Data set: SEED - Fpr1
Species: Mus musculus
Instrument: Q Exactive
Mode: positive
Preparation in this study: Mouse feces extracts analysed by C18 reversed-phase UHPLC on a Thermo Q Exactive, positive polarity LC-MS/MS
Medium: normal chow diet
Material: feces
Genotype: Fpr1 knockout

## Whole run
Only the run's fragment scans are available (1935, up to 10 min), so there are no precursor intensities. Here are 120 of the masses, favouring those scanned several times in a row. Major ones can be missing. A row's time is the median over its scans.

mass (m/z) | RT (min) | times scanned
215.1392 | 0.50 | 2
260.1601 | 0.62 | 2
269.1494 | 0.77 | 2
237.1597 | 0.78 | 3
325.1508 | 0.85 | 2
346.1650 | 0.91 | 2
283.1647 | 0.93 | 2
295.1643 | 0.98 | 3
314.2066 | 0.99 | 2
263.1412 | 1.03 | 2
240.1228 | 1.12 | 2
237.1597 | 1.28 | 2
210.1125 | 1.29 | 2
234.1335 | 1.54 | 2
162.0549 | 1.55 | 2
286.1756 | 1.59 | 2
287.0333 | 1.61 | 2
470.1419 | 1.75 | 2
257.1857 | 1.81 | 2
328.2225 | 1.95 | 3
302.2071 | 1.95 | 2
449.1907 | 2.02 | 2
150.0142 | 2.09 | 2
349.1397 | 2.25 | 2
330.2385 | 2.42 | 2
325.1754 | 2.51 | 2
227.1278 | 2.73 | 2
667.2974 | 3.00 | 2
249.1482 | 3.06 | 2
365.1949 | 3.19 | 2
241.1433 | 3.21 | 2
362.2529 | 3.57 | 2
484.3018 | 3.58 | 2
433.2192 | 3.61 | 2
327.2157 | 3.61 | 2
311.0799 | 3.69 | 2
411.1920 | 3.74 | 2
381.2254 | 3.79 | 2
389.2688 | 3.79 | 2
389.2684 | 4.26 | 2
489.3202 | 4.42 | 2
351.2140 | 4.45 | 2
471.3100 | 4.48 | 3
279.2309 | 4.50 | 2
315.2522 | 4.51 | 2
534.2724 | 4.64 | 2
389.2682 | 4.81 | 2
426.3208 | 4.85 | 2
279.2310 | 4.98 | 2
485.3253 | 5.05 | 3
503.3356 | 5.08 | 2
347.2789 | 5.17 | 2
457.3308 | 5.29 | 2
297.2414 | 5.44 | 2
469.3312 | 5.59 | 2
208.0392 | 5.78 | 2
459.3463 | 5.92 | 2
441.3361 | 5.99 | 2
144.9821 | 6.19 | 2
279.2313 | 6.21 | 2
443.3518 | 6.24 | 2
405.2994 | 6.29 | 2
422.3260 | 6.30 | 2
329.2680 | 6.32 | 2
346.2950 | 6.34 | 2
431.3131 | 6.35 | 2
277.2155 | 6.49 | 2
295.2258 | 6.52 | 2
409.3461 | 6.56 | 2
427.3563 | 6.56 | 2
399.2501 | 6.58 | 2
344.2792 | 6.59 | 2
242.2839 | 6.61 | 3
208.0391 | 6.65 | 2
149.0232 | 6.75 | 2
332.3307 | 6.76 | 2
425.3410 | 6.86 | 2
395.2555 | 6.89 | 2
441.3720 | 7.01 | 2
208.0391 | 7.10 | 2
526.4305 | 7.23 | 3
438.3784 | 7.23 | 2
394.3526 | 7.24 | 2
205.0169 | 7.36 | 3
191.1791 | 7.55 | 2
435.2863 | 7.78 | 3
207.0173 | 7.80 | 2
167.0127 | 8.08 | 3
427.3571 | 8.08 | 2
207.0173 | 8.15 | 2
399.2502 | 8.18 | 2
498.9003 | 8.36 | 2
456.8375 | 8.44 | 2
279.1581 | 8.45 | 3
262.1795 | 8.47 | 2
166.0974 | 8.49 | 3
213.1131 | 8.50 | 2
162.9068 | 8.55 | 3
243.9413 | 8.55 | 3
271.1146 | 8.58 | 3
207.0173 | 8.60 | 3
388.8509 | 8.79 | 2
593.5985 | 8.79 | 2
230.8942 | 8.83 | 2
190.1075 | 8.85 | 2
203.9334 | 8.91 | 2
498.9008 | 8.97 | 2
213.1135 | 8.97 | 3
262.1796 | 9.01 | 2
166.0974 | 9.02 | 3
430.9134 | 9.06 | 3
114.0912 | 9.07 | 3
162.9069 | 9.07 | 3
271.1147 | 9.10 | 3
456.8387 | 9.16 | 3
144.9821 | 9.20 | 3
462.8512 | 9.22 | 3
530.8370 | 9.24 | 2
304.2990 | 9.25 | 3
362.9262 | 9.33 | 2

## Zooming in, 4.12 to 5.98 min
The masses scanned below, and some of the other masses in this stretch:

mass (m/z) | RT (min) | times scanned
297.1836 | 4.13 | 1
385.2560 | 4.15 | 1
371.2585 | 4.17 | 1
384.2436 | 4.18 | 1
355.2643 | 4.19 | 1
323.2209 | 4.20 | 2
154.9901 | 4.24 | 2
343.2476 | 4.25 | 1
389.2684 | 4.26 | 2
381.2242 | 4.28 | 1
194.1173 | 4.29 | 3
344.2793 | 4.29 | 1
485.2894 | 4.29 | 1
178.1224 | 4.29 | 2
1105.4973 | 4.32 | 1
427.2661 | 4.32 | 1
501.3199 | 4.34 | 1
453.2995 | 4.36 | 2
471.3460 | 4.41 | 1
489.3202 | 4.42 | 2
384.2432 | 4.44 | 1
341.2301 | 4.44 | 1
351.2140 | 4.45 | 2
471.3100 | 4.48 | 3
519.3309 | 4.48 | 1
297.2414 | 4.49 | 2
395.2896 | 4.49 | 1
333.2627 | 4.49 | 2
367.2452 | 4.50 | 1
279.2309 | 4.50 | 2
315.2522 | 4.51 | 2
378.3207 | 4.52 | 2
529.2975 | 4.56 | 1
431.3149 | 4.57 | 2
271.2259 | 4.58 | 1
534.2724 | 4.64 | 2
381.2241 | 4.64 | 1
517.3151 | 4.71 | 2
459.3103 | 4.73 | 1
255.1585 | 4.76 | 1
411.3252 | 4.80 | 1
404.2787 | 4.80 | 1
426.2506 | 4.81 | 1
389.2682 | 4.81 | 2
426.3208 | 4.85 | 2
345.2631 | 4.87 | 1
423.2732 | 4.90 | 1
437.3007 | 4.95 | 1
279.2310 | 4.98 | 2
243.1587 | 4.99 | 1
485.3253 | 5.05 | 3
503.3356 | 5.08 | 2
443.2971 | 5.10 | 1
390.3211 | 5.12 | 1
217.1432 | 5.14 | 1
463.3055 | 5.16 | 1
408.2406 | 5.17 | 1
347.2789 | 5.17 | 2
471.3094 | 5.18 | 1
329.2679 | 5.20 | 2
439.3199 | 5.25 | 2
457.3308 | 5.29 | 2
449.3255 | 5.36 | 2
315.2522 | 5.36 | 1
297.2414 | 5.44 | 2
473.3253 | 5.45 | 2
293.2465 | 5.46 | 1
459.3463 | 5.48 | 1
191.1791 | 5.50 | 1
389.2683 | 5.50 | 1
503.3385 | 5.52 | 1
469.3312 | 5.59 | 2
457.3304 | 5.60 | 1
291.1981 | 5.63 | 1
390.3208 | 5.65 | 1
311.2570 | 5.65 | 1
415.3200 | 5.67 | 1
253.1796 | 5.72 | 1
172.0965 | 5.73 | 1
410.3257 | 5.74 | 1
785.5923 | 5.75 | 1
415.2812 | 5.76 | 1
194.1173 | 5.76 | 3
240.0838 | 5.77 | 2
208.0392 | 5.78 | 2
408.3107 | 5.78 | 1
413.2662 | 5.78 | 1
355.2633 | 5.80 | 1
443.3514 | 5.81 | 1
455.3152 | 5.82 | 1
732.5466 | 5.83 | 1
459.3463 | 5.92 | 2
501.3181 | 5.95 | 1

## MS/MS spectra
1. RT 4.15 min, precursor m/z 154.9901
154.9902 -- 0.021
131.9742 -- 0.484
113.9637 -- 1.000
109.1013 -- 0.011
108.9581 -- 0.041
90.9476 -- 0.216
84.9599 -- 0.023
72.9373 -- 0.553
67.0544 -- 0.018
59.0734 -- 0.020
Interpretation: Likely inorganic or metal-containing ion.

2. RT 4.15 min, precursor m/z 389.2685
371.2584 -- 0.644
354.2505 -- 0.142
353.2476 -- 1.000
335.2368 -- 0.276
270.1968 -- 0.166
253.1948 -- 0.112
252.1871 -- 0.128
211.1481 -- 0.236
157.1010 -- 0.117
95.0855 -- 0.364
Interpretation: Composition C24H37O4+; not identified further. Class: Steroids and steroid derivatives.
Annotated peaks: 95.0855 C7H11+; 157.1010 C12H13+; 211.1481 C16H19+; 252.1871 C19H24+•; 253.1948 C19H25+; 270.1968 C19H26O+•; 335.2368 C24H31O+ (3 H2O lost); 353.2476 C24H33O2+ (2 H2O lost); 371.2584 C24H35O3+ (H2O lost)

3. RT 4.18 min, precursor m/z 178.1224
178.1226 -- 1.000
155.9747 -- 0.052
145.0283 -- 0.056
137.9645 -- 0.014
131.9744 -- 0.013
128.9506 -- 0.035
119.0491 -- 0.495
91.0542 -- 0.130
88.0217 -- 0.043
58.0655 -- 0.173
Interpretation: Composition C11H16NO+; not identified further. A better scan would help confirm this.
Annotated peaks: 58.0655 C3H8N+; 91.0542 C7H7+ (C4H9NO lost); 119.0491 C8H7O+ (C3H9N lost); 178.1226 C11H16NO+ (precursor)

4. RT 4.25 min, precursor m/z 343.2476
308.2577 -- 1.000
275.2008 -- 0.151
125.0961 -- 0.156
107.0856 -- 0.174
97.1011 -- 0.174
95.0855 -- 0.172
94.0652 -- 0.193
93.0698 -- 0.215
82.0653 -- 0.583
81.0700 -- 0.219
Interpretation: Best ion formula, uncertain: C19H35O5+.
Annotated peaks: 81.0700 C6H9+; 93.0698 C7H9+; 95.0855 C7H11+; 97.1011 C7H13+; 107.0856 C8H11+; 125.0961 C8H13O+; 275.2008 C18H27O2+

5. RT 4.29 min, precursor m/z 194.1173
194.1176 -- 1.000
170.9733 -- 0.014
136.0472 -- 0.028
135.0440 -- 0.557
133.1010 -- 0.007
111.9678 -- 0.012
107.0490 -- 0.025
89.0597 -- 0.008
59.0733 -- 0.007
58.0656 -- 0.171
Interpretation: Tentatively (4-carboxyphenyl)methyl-trimethylazanium, C[N+](C)(C)Cc1ccc(C(=O)O)cc1 (C11H16NO2, [M]+).
Annotated peaks: 58.0656 C3H8N+; 107.0490 C7H7O+ (C4H9NO lost); 135.0440 C8H7O2+ (C3H9N lost); 194.1176 C11H16NO2+ (precursor)
Structure candidates for C11H16NO2 [M]+, most likely first: 0.58 (4-carboxyphenyl)methyl-trimethylazanium, C[N+](C)(C)Cc1ccc(C(=O)O)cc1; 0.06 (3-carboxyphenyl)methyl-trimethylazanium, C[N+](C)(C)Cc1cccc(C(=O)O)c1; 0.36 something else

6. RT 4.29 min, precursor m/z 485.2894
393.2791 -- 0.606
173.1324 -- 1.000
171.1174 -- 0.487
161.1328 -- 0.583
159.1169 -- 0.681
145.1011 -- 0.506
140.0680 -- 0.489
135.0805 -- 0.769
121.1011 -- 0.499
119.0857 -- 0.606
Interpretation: Composition C29H41O6+; not identified further.
Annotated peaks: 119.0857 C9H11+; 121.1011 C9H13+; 135.0805 C9H11O+; 145.1011 C11H13+; 159.1169 C12H15+; 161.1328 C12H17+; 171.1174 C13H15+; 173.1324 C13H17+; 393.2791 C27H37O2+ (C2H4O4 lost)

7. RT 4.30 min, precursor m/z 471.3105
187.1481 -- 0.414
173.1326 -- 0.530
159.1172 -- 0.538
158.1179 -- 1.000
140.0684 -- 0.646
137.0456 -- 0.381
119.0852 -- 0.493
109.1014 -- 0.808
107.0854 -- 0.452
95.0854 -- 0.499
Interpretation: By mass alone: 173.1326 C13H17+, 159.1172 C12H15+, 158.1179 C8H16NO2+, 119.0852 C9H11+, 109.1014 C8H13+, 107.0854 C8H11+, 95.0854 C7H11+. No formula scored well. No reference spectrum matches.

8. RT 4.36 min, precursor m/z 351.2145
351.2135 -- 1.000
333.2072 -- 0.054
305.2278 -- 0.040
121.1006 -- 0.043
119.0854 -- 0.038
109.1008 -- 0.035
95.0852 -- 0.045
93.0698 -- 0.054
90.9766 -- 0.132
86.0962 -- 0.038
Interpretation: By mass alone: 121.1006 C9H13+, 119.0854 C9H11+, 109.1008 C8H13+, 95.0852 C7H11+, 93.0698 C7H9+, 86.0962 C5H12N+. No formula scored well. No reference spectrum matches.

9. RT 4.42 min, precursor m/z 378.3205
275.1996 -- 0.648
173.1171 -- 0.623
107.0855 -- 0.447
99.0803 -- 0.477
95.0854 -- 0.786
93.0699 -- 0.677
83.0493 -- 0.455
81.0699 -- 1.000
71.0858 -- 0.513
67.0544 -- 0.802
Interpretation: Ranked ion formulas (unconfirmed): C20H44NO5+ 0.75. If C20H44NO5+: peaks explained: 173.1171 C9H17O3+, 107.0855 C8H11+, 99.0803 C6H11O+, 95.0854 C7H11+, 93.0699 C7H9+, 83.0493 C5H7O+, 81.0699 C6H9+, 71.0858 C5H11+, 67.0544 C5H7+. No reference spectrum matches.

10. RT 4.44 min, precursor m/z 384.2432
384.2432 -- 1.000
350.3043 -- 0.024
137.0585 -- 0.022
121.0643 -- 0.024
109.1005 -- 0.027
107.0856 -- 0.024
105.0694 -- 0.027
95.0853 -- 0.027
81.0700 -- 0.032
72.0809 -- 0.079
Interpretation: Ranked ion formulas (unconfirmed): C26H30N3+ 0.81. If C26H30N3+: fragments: 109.1005 C8H13+, 107.0856 C8H11+, 105.0694 C8H9+, 95.0853 C7H11+, 81.0700 C6H9+, 72.0809 C4H10N+. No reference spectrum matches.

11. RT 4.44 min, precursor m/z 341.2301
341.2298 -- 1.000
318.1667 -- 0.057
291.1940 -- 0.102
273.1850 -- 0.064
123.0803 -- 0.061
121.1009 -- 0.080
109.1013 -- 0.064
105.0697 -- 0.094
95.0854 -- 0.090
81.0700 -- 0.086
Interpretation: By mass alone: 121.1009 C9H13+, 109.1013 C8H13+, 105.0697 C8H9+, 95.0854 C7H11+, 81.0700 C6H9+. Ranked ion formulas (unconfirmed): C19H33O5+ 0.20. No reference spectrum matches. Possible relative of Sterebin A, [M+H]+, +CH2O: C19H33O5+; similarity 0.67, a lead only.

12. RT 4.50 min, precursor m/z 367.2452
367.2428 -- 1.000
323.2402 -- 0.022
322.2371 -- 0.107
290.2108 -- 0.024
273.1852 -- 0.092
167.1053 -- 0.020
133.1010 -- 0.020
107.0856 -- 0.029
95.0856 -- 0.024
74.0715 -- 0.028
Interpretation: By mass alone: 133.1010 C10H13+, 107.0856 C8H11+, 95.0856 C7H11+, 74.0715 C2H8N3+. No formula scored well. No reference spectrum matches.

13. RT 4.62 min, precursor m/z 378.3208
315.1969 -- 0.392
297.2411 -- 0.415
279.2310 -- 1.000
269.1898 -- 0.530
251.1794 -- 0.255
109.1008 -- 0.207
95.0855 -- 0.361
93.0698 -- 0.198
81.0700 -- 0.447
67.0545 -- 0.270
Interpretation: Best ion formula, uncertain: C20H44NO5+.
Annotated peaks: 67.0545 C5H7+; 81.0700 C6H9+; 93.0698 C7H9+; 95.0855 C7H11+; 109.1008 C8H13+; 279.2310 C18H31O2+; 297.2411 C18H33O3+

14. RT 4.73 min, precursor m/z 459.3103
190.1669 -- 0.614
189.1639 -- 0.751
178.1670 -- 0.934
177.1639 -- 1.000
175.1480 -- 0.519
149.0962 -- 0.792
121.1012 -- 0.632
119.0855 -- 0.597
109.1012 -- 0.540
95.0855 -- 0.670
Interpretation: Best ion formula, uncertain: C28H43O5+.
Annotated peaks: 95.0855 C7H11+; 109.1012 C8H13+; 119.0855 C9H11+; 121.1012 C9H13+; 149.0962 C10H13O+; 175.1480 C13H19+; 177.1639 C13H21+; 189.1639 C14H21+

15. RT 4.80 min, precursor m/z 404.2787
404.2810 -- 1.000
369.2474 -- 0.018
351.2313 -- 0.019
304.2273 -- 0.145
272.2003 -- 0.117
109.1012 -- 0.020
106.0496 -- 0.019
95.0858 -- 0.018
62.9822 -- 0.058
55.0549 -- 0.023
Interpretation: Best ion formula, uncertain: C24H38NO4+.
Annotated peaks: 55.0549 C4H7+; 95.0858 C7H11+; 106.0496 C3H8NO3+; 109.1012 C8H13+; 272.2003 C18H26NO+; 304.2273 C19H30NO2+; 351.2313 C24H31O2+ (2 H2O + NH3 lost); 404.2810 C24H38NO4+ (precursor)

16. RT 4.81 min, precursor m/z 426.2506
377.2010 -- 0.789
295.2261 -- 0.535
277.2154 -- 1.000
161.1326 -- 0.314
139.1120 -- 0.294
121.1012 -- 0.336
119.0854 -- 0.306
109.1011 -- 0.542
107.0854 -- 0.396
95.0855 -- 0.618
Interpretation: C19H40NO7S+; most likely C19H36O7S as [M+NH4]+. No structure assigned.
Annotated peaks: 95.0855 C7H11+; 107.0854 C8H11+; 109.1011 C8H13+; 119.0854 C9H11+; 121.1012 C9H13+; 139.1120 C9H15O+; 161.1326 C12H17+; 277.2154 C18H29O2+; 295.2261 C18H31O3+; 377.2010 C18H33O6S+

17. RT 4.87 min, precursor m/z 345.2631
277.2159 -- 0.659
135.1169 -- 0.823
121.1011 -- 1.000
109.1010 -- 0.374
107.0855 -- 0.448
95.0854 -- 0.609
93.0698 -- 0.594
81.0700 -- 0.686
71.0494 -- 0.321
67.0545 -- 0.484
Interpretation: Tentatively the lipid FA 18:1;O3 methyl ester (C19H36O5, [M+H]+).
Annotated peaks: 67.0545 C5H7+; 71.0494 C4H7O+; 81.0700 C6H9+; 93.0698 C7H9+; 95.0854 C7H11+; 107.0855 C8H11+; 109.1010 C8H13+; 121.1011 C9H13+; 135.1169 C10H15+; 277.2159 C18H29O2+

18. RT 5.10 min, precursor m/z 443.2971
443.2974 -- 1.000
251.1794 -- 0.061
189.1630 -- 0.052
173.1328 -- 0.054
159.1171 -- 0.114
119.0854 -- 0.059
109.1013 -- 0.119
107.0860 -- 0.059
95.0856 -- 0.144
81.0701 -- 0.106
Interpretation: By mass alone: 173.1328 C13H17+, 159.1171 C12H15+, 119.0854 C9H11+, 109.1013 C8H13+, 107.0860 C8H11+, 95.0856 C7H11+, 81.0701 C6H9+. No formula scored well. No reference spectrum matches.

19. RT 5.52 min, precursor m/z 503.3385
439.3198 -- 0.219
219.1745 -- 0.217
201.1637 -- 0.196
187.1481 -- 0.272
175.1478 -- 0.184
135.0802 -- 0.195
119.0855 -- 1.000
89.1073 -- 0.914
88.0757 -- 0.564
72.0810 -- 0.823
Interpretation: Tentatively Medicagenic acid, CC1(C)CCC2(C(=O)O)CCC3(C)C(=CCC4C5(C)CC(O)C(O)C(C)(C(=O)O)C5CCC43C)C2C1 (C30H46O6, [M+H]+). A better scan would help confirm this.
Annotated peaks: 119.0855 C9H11+; 135.0802 C9H11O+; 175.1478 C13H19+; 187.1481 C14H19+; 201.1637 C15H21+; 219.1745 C15H23O+; 439.3198 C29H43O3+ (CH2O2 + H2O lost)
Structure candidates for C30H46O6 [M+H]+, most likely first: 0.53 Medicagenic acid, CC1(C)CCC2(C(=O)O)CCC3(C)C(=CCC4C5(C)CC(O)C(O)C(C)(C(=O)O)C5CCC43C)C2C1; 0.47 something else

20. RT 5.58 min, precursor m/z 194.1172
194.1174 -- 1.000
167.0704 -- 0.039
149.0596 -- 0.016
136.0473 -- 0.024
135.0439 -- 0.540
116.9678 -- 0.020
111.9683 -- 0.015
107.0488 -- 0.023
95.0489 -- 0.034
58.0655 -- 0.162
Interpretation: Tentatively (4-carboxyphenyl)methyl-trimethylazanium, C[N+](C)(C)Cc1ccc(C(=O)O)cc1 (C11H16NO2, [M]+).
Annotated peaks: 58.0655 C3H8N+; 95.0489 C6H7O+ (C5H9NO lost); 107.0488 C7H7O+ (C4H9NO lost); 135.0439 C8H7O2+ (C3H9N lost); 194.1174 C11H16NO2+ (precursor)
Structure candidates for C11H16NO2 [M]+, most likely first: 0.57 (4-carboxyphenyl)methyl-trimethylazanium, C[N+](C)(C)Cc1ccc(C(=O)O)cc1; 0.06 (3-carboxyphenyl)methyl-trimethylazanium, C[N+](C)(C)Cc1cccc(C(=O)O)c1; 0.37 something else

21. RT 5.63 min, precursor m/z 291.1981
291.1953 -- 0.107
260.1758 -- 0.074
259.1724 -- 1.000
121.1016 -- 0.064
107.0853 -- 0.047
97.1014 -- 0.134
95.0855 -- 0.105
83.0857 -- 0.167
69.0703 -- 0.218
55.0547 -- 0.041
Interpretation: Mass differences fit CH4O to 259.1724. By mass alone: 97.1014 C7H13+, 83.0857 C6H11+, 69.0703 C5H9+. Ranked ion formulas (unconfirmed): C15H31O3S+ 0.44. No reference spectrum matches.

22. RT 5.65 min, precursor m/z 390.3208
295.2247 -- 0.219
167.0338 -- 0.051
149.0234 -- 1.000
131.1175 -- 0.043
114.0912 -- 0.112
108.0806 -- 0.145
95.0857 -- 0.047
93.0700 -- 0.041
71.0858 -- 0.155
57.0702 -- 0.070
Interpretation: By mass alone: 108.0806 C7H10N+, 71.0858 C5H11+, 57.0702 C4H9+. No formula scored well. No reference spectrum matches.

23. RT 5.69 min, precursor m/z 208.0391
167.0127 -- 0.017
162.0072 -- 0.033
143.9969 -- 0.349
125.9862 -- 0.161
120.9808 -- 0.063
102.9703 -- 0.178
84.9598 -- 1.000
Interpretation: Probably not a sample metabolite as such: calcium adduct ion, CaC7H10N3O2+.

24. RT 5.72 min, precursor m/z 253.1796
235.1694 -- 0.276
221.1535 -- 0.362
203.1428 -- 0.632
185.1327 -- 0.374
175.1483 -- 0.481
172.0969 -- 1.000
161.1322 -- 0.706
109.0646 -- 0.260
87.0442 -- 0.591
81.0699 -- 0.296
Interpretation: C15H25O3+; most likely C15H24O3 as [M+H]+. No structure assigned.
Annotated peaks: 81.0699 C6H9+; 87.0442 C4H7O2+; 109.0646 C7H9O+; 161.1322 C12H17+ (C3H8O3 lost); 175.1483 C13H19+ (C2H6O3 lost); 185.1327 C14H17+; 203.1428 C14H19O+; 221.1535 C14H21O2+ (CH4O lost); 235.1694 C15H23O2+ (H2O lost)
Structure candidates for C15H24O3 [M+H]+, most likely first: 0.13 CCC=CCC1C(=O)CCC1CCCC(=O)OC; 0.04 methyl 9-(5-oxocyclopenten-1-yl)nonanoate, COC(=O)CCCCCCCCC1=CCCC1=O; 0.04 COC(=O)CC1CC2=C(C)CCCC2(C)CC1O; 0.79 something else

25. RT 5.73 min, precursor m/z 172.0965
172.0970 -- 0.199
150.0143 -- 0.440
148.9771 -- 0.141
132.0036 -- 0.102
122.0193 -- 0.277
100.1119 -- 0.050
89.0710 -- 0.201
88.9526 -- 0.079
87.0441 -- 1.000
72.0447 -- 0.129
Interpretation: Best ion formula, uncertain: C8H14NO3+.

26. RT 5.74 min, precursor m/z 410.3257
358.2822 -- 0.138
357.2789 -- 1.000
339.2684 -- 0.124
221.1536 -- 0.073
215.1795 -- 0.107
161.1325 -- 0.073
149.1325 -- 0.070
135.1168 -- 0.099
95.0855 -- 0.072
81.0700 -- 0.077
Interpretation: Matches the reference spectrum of Deoxycholic acid. Formula C24H40O4, ion [M+NH4]+, structure CC(CCC(=O)O)C1CCC2C3CCC4CC(O)CCC4(C)C3CC(O)C12C. Alternative with the same formula: ChenoDeoxyCholic acid (CC(CCC(=O)O)C1CCC2C3C(O)CC4CC(O)CCC4(C)C3CCC12C). (Steroids and steroid derivatives).
Annotated peaks: 81.0700 C6H9+; 95.0855 C7H11+; 135.1168 C10H15+; 149.1325 C11H17+; 161.1325 C12H17+; 215.1795 C16H23+; 221.1536 C14H21O2+; 339.2684 C24H35O+; 357.2789 C24H37O2+ (2 H2O + NH3 lost)

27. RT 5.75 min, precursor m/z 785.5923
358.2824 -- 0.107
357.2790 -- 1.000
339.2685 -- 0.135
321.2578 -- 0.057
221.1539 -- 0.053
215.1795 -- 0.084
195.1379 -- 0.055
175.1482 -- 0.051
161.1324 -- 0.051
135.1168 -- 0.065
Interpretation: Appears at about the same time as scan 26, and together they fit one molecule, C24H40O4, as [M+NH4]+ there and [2M+H]+ here. That would make the ion C48H81O8+.
Annotated peaks: 135.1168 C10H15+; 161.1324 C12H17+; 175.1482 C13H19+; 195.1379 C12H19O2+; 215.1795 C16H23+; 221.1539 C14H21O2+; 321.2578 C24H33+; 339.2685 C24H35O+; 357.2790 C24H37O2+

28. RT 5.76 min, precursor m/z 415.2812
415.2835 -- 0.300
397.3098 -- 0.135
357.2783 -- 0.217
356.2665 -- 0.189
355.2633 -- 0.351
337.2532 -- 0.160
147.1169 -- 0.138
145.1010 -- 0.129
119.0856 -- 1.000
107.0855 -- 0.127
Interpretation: Comes out with scan 26, and together they fit one molecule, C24H40O4, as [M+NH4]+ there and [M+Na]+ here. [M+Na]+ of C24H40O4; probably Deoxycholic acid, CC(CCC(=O)O)C1CCC2C3CCC4CC(O)CCC4(C)C3CC(O)C12C or a near isomer. Class: Steroids and steroid derivatives.
Annotated peaks: 107.0855 C8H11+; 119.0856 C9H11+; 145.1010 C11H13+; 147.1169 C11H15+; 337.2532 C24H33O+; 355.2633 C24H35O2+; 415.2835 C24H40NaO4+ (precursor)
Structure candidates for C24H40O4 [M+Na]+, most likely first: 0.48 Deoxycholic acid, CC(CCC(=O)O)C1CCC2C3CCC4CC(O)CCC4(C)C3CC(O)C12C; 0.10 ChenoDeoxyCholic acid, CC(CCC(=O)O)C1CCC2C3C(O)CC4CC(O)CCC4(C)C3CCC12C; 0.09 Isodeoxycholic acid, CC(CCC(=O)O)C1CCC2C3C(O)CC4CCCCC4(C)C3CC(O)C12C; 0.09 CC(CCC(=O)O)C1CCC2C3CCC4CC(O)CCC4(C)C3C(O)CC12C; 0.07 1beta,3alpha-Dihydroxy-5beta-cholan-24-oic Acid, CC(CCC(=O)O)C1CCC2C3CCC4CC(O)CC(O)C4(C)C3CCC12C; 0.17 something else

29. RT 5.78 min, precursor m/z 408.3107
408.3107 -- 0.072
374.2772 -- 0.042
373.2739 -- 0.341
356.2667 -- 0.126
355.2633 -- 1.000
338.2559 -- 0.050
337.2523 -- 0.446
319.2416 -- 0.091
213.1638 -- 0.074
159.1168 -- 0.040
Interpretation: Tentatively 7alpha-hydroxy-3-oxo-5beta-cholan-24-oate, CC(CCC(=O)O)C1CCC2C3C(O)CC4CC(=O)CCC4(C)C3CCC12C or a related isomer (C24H38O4, [M+NH4]+). Class: Steroids and steroid derivatives.
Annotated peaks: 159.1168 C12H15+; 213.1638 C16H21+; 319.2416 C24H31+; 337.2523 C24H33O+; 355.2633 C24H35O2+ (2 H2O + NH3 lost); 373.2739 C24H37O3+ (H2O + NH3 lost); 408.3107 C24H42NO4+ (precursor)

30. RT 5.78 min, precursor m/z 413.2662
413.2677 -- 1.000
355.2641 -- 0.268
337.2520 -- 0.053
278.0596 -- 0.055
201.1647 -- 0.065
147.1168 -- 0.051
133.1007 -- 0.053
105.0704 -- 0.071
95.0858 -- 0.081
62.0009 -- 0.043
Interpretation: Appears at about the same time as scan 29, and the two masses fit one molecule, C24H38O4, as [M+NH4]+ there and [M+Na]+ here. Going by this scan only: Tentatively 12-Ketolithocholic acid, CC(CCC(=O)O)C1CCC2C3CCC4CC(O)CCC4(C)C3CC(=O)C12C or a related isomer (C24H38O4, [M+Na]+). Class: Steroids and steroid derivatives.
Annotated peaks: 95.0858 C7H11+; 105.0704 C8H9+; 133.1007 C10H13+; 147.1168 C11H15+; 201.1647 C15H21+; 337.2520 C24H33O+; 355.2641 C24H35O2+; 413.2677 C24H38NaO4+ (precursor)
Structure candidates for C24H38O4 [M+Na]+, most likely first: 0.49 12-Ketolithocholic acid, CC(CCC(=O)O)C1CCC2C3CCC4CC(O)CCC4(C)C3CC(=O)C12C; 0.16 3a,7k-chenodeoxy-cholic-acid, CC(CCC(=O)O)C1CCC2C3C(=O)CC4CC(O)CCC4(C)C3CCC12C; 0.35 something else

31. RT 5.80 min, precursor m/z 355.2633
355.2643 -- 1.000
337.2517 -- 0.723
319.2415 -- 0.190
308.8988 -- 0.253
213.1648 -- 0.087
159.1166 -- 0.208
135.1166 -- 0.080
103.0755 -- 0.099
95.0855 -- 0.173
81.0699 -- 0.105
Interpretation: Comes out with scan 29, and the two masses fit one molecule, C24H38O4, as [M+NH4]+ there and [M+H-2H2O]+ here. That would make the ion C24H35O2+.
Annotated peaks: 81.0699 C6H9+; 95.0855 C7H11+; 103.0755 C5H11O2+; 135.1166 C10H15+; 159.1166 C12H15+; 213.1648 C16H21+; 319.2415 C24H31+ (2 H2O lost); 337.2517 C24H33O+ (H2O lost); 355.2643 C24H35O2+ (precursor)

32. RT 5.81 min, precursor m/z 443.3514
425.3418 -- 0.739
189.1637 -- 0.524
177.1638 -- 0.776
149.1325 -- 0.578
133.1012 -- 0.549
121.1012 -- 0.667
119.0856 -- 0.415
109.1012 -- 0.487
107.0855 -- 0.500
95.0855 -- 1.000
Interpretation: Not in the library, but it fragments like Soyaspongenol C (CC1(C)C=CC2(C)CCC3(C)C(=CCC4C5(C)CCC(O)C(C)(CO)C5CCC43C)C2C1) offset by +1.9793 = +O -CH2. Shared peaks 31, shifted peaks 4. Likely C29H46O3, observed as [M+H]+. The scaffold is a hypothesis.
Annotated peaks: 95.0855 C7H11+; 107.0855 C8H11+; 109.1012 C8H13+; 119.0856 C9H11+; 121.1012 C9H13+; 133.1012 C10H13+; 149.1325 C11H17+; 177.1638 C13H21+; 189.1637 C14H21+; 425.3418 C29H45O2+ (H2O lost)

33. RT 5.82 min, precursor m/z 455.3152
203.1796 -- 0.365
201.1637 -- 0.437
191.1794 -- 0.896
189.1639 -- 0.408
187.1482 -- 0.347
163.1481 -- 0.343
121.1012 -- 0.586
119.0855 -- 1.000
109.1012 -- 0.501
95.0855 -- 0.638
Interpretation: Composition C29H43O4+; not identified further.
Annotated peaks: 95.0855 C7H11+; 109.1012 C8H13+; 119.0855 C9H11+; 121.1012 C9H13+; 163.1481 C12H19+; 187.1482 C14H19+; 189.1639 C14H21+; 191.1794 C14H23+; 201.1637 C15H21+; 203.1796 C15H23+

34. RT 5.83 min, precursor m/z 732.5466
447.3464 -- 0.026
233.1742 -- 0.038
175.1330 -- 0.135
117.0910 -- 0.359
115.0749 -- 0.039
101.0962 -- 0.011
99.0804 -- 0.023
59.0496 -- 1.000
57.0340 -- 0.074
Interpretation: [M+NH4]+ of C36H74O13: PPG (12), CC(O)COC(C)COC(C)COC(C)COC(C)COC(C)COC(C)COC(C)COC(C)COC(C)COC(C)COC(C)CO. Class: Organooxygen compounds.
Annotated peaks: 57.0340 C3H5O+; 59.0496 C3H7O+; 117.0910 C6H13O2+; 175.1330 C9H19O3+
Structure candidates for C36H74O13 [M+NH4]+, most likely first: 0.95 PPG (12), CC(O)COC(C)COC(C)COC(C)COC(C)COC(C)COC(C)COC(C)COC(C)COC(C)COC(C)COC(C)CO; 0.05 something else

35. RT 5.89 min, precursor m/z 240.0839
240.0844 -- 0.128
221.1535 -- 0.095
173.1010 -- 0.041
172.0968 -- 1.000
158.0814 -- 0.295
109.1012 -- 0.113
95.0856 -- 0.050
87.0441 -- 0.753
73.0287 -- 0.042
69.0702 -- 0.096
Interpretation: Best ion formula, uncertain: C9H15NNaO5+. Another ion of the same compound would help confirm this.
Annotated peaks: 69.0702 C5H9+; 73.0287 C3H5O2+; 87.0441 C4H7O2+; 95.0856 C7H11+; 109.1012 C8H13+; 158.0814 C7H12NO3+ (C2H3NaO2 lost); 172.0968 C8H14NO3+ (CHNaO2 lost); 240.0844 C9H15NNaO5+ (precursor)

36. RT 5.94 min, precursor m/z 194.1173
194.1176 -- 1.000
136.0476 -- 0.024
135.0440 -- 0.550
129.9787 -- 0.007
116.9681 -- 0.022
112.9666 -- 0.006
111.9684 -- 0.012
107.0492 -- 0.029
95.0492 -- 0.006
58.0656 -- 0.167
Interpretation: Tentatively (4-carboxyphenyl)methyl-trimethylazanium, C[N+](C)(C)Cc1ccc(C(=O)O)cc1 (C11H16NO2, [M]+).
Annotated peaks: 58.0656 C3H8N+; 107.0492 C7H7O+ (C4H9NO lost); 135.0440 C8H7O2+ (C3H9N lost); 194.1176 C11H16NO2+ (precursor)
Structure candidates for C11H16NO2 [M]+, most likely first: 0.58 (4-carboxyphenyl)methyl-trimethylazanium, C[N+](C)(C)Cc1ccc(C(=O)O)cc1; 0.06 (3-carboxyphenyl)methyl-trimethylazanium, C[N+](C)(C)Cc1cccc(C(=O)O)c1; 0.36 something else

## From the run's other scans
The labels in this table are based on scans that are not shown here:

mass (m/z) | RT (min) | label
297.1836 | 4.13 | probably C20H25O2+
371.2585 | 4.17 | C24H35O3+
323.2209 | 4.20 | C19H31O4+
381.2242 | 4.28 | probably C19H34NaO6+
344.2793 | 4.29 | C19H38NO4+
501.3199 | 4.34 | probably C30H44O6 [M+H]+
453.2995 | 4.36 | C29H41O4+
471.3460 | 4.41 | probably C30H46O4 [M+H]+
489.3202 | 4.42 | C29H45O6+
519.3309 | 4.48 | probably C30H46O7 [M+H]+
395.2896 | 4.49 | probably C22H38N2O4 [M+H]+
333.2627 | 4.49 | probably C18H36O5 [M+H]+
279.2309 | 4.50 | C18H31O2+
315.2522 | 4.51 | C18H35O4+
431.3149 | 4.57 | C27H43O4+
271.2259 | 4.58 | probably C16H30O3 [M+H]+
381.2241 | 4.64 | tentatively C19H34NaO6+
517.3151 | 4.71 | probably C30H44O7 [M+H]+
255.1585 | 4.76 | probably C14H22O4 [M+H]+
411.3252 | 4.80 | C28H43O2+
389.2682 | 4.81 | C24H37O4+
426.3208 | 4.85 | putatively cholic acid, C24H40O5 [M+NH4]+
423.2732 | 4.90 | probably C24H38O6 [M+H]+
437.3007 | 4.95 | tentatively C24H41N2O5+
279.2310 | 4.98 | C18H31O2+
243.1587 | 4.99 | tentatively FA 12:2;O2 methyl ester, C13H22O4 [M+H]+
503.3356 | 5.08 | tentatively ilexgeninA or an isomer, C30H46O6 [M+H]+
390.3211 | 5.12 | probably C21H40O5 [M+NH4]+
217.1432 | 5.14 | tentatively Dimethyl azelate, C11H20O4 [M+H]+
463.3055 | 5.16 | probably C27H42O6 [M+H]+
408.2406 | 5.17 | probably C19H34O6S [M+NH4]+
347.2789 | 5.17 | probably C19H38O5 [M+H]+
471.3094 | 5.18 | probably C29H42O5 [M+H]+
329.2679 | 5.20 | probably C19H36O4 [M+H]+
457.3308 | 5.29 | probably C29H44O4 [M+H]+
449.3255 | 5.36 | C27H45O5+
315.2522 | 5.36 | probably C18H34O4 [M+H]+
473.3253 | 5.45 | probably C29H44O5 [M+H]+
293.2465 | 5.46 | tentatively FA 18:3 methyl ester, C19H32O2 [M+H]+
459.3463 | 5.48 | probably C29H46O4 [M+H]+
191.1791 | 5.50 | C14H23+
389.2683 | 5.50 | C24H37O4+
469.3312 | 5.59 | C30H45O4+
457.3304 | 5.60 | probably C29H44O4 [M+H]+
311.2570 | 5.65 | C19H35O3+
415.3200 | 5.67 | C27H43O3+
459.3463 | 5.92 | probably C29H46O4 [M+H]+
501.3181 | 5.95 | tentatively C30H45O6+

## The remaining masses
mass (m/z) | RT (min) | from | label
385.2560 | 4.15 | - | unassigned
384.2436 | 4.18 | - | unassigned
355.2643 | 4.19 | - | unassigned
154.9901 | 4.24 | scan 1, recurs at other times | probably an inorganic or metal-containing ion (perhaps background, or a peak's tail)
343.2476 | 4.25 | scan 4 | tentatively C19H35O5+
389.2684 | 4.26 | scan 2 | C24H37O4+
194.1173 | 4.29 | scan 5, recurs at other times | tentatively (4-carboxyphenyl)methyl-trimethylazanium, C11H16NO2 [M]+, usually a lab contaminant (perhaps background, or a peak's tail)
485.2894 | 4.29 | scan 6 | C29H41O6+
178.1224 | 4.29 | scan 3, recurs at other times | probably C11H16NO+ (perhaps background, or a peak's tail)
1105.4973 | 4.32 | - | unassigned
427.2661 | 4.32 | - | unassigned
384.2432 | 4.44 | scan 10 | unassigned
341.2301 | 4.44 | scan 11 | unassigned
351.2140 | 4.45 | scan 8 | unassigned
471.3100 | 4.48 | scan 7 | unassigned
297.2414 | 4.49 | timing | probably [M+H-2H2O]+ of the molecule that gives 333.2627 (C18H36O5)
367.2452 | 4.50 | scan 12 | unassigned
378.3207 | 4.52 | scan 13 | tentatively C20H44NO5+
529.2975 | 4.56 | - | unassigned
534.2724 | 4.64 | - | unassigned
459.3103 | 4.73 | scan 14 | tentatively C28H43O5+
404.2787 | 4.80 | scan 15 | tentatively C24H38NO4+
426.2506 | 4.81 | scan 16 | probably C19H36O7S [M+NH4]+
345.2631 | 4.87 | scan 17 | tentatively FA 18:1;O3 methyl ester, C19H36O5 [M+H]+
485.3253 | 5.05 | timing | probably [M+H-H2O]+ of the molecule that gives 503.3356 (tentatively ilexgeninA or an isomer)
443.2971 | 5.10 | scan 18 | unassigned
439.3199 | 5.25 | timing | probably [M+H-H2O]+ of the molecule that gives 457.3308 (C29H44O4)
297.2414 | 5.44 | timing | probably [M+H-H2O]+ of the molecule that gives 315.2522 (C18H34O4)
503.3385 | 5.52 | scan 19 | tentatively Medicagenic acid, C30H46O6 [M+H]+
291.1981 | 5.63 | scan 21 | unassigned
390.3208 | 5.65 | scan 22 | unassigned
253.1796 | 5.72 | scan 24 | probably C15H24O3 [M+H]+
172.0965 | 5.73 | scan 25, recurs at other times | tentatively C8H14NO3+ (perhaps background, or a peak's tail)
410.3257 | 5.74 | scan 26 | putatively Deoxycholic acid or an isomer, C24H40O4 [M+NH4]+
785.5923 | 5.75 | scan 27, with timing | probably [2M+H]+ of the molecule that gives 410.3257 (putatively Deoxycholic acid or an isomer)
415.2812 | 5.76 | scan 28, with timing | probably [M+Na]+ of the molecule that gives 410.3257 (putatively Deoxycholic acid or an isomer)
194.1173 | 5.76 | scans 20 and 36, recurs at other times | tentatively (4-carboxyphenyl)methyl-trimethylazanium, C11H16NO2 [M]+, usually a lab contaminant (perhaps background, or a peak's tail)
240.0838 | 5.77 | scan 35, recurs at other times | tentatively C9H15NNaO5+ (perhaps background, or a peak's tail)
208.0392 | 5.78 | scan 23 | probably a calcium adduct ion
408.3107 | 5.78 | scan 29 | tentatively 7alpha-hydroxy-3-oxo-5beta-cholan-24-oate or an isomer, C24H38O4 [M+NH4]+
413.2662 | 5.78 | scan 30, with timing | tentatively 12-Ketolithocholic acid or an isomer, C24H38O4 [M+Na]+, though it may just be [M+Na]+ of the molecule that gives 408.3107 (tentatively 7alpha-hydroxy-3-oxo-5beta-cholan-24-oate or an isomer)
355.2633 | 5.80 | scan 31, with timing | probably [M+H-2H2O]+ of the molecule that gives 408.3107 (tentatively 7alpha-hydroxy-3-oxo-5beta-cholan-24-oate or an isomer)
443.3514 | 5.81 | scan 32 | probably C29H46O3 [M+H]+
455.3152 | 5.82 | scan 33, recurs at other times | C29H43O4+ (perhaps background, or a peak's tail)
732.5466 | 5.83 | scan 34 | PPG (12), C36H74O13 [M+NH4]+, usually a lab contaminant

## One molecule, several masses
- At 4.49 min, 2 masses probably come from one molecule, C18H36O5: 333.2627 [M+H]+ and 297.2414 [M+H-2H2O]+.
- At 5.08 min, 2 masses probably come from one molecule, tentatively ilexgeninA or an isomer (C30H46O6): 503.3356 [M+H]+ and 485.3253 [M+H-H2O]+.
- At 5.29 min, 2 masses probably come from one molecule, C29H44O4: 457.3308 [M+H]+ and 439.3199 [M+H-H2O]+.
- At 5.36 min, 2 masses probably come from one molecule, C18H34O4: 315.2522 [M+H]+ and 297.2414 [M+H-H2O]+.
- At 5.74 min, 3 masses probably come from one molecule, putatively Deoxycholic acid or an isomer (C24H40O4): 410.3257 [M+NH4]+, 415.2812 [M+Na]+ and 785.5923 [2M+H]+.
- At 5.78 min, 2 masses probably come from one molecule, tentatively 7alpha-hydroxy-3-oxo-5beta-cholan-24-oate or an isomer (C24H38O4): 408.3107 [M+NH4]+ and 355.2633 [M+H-2H2O]+.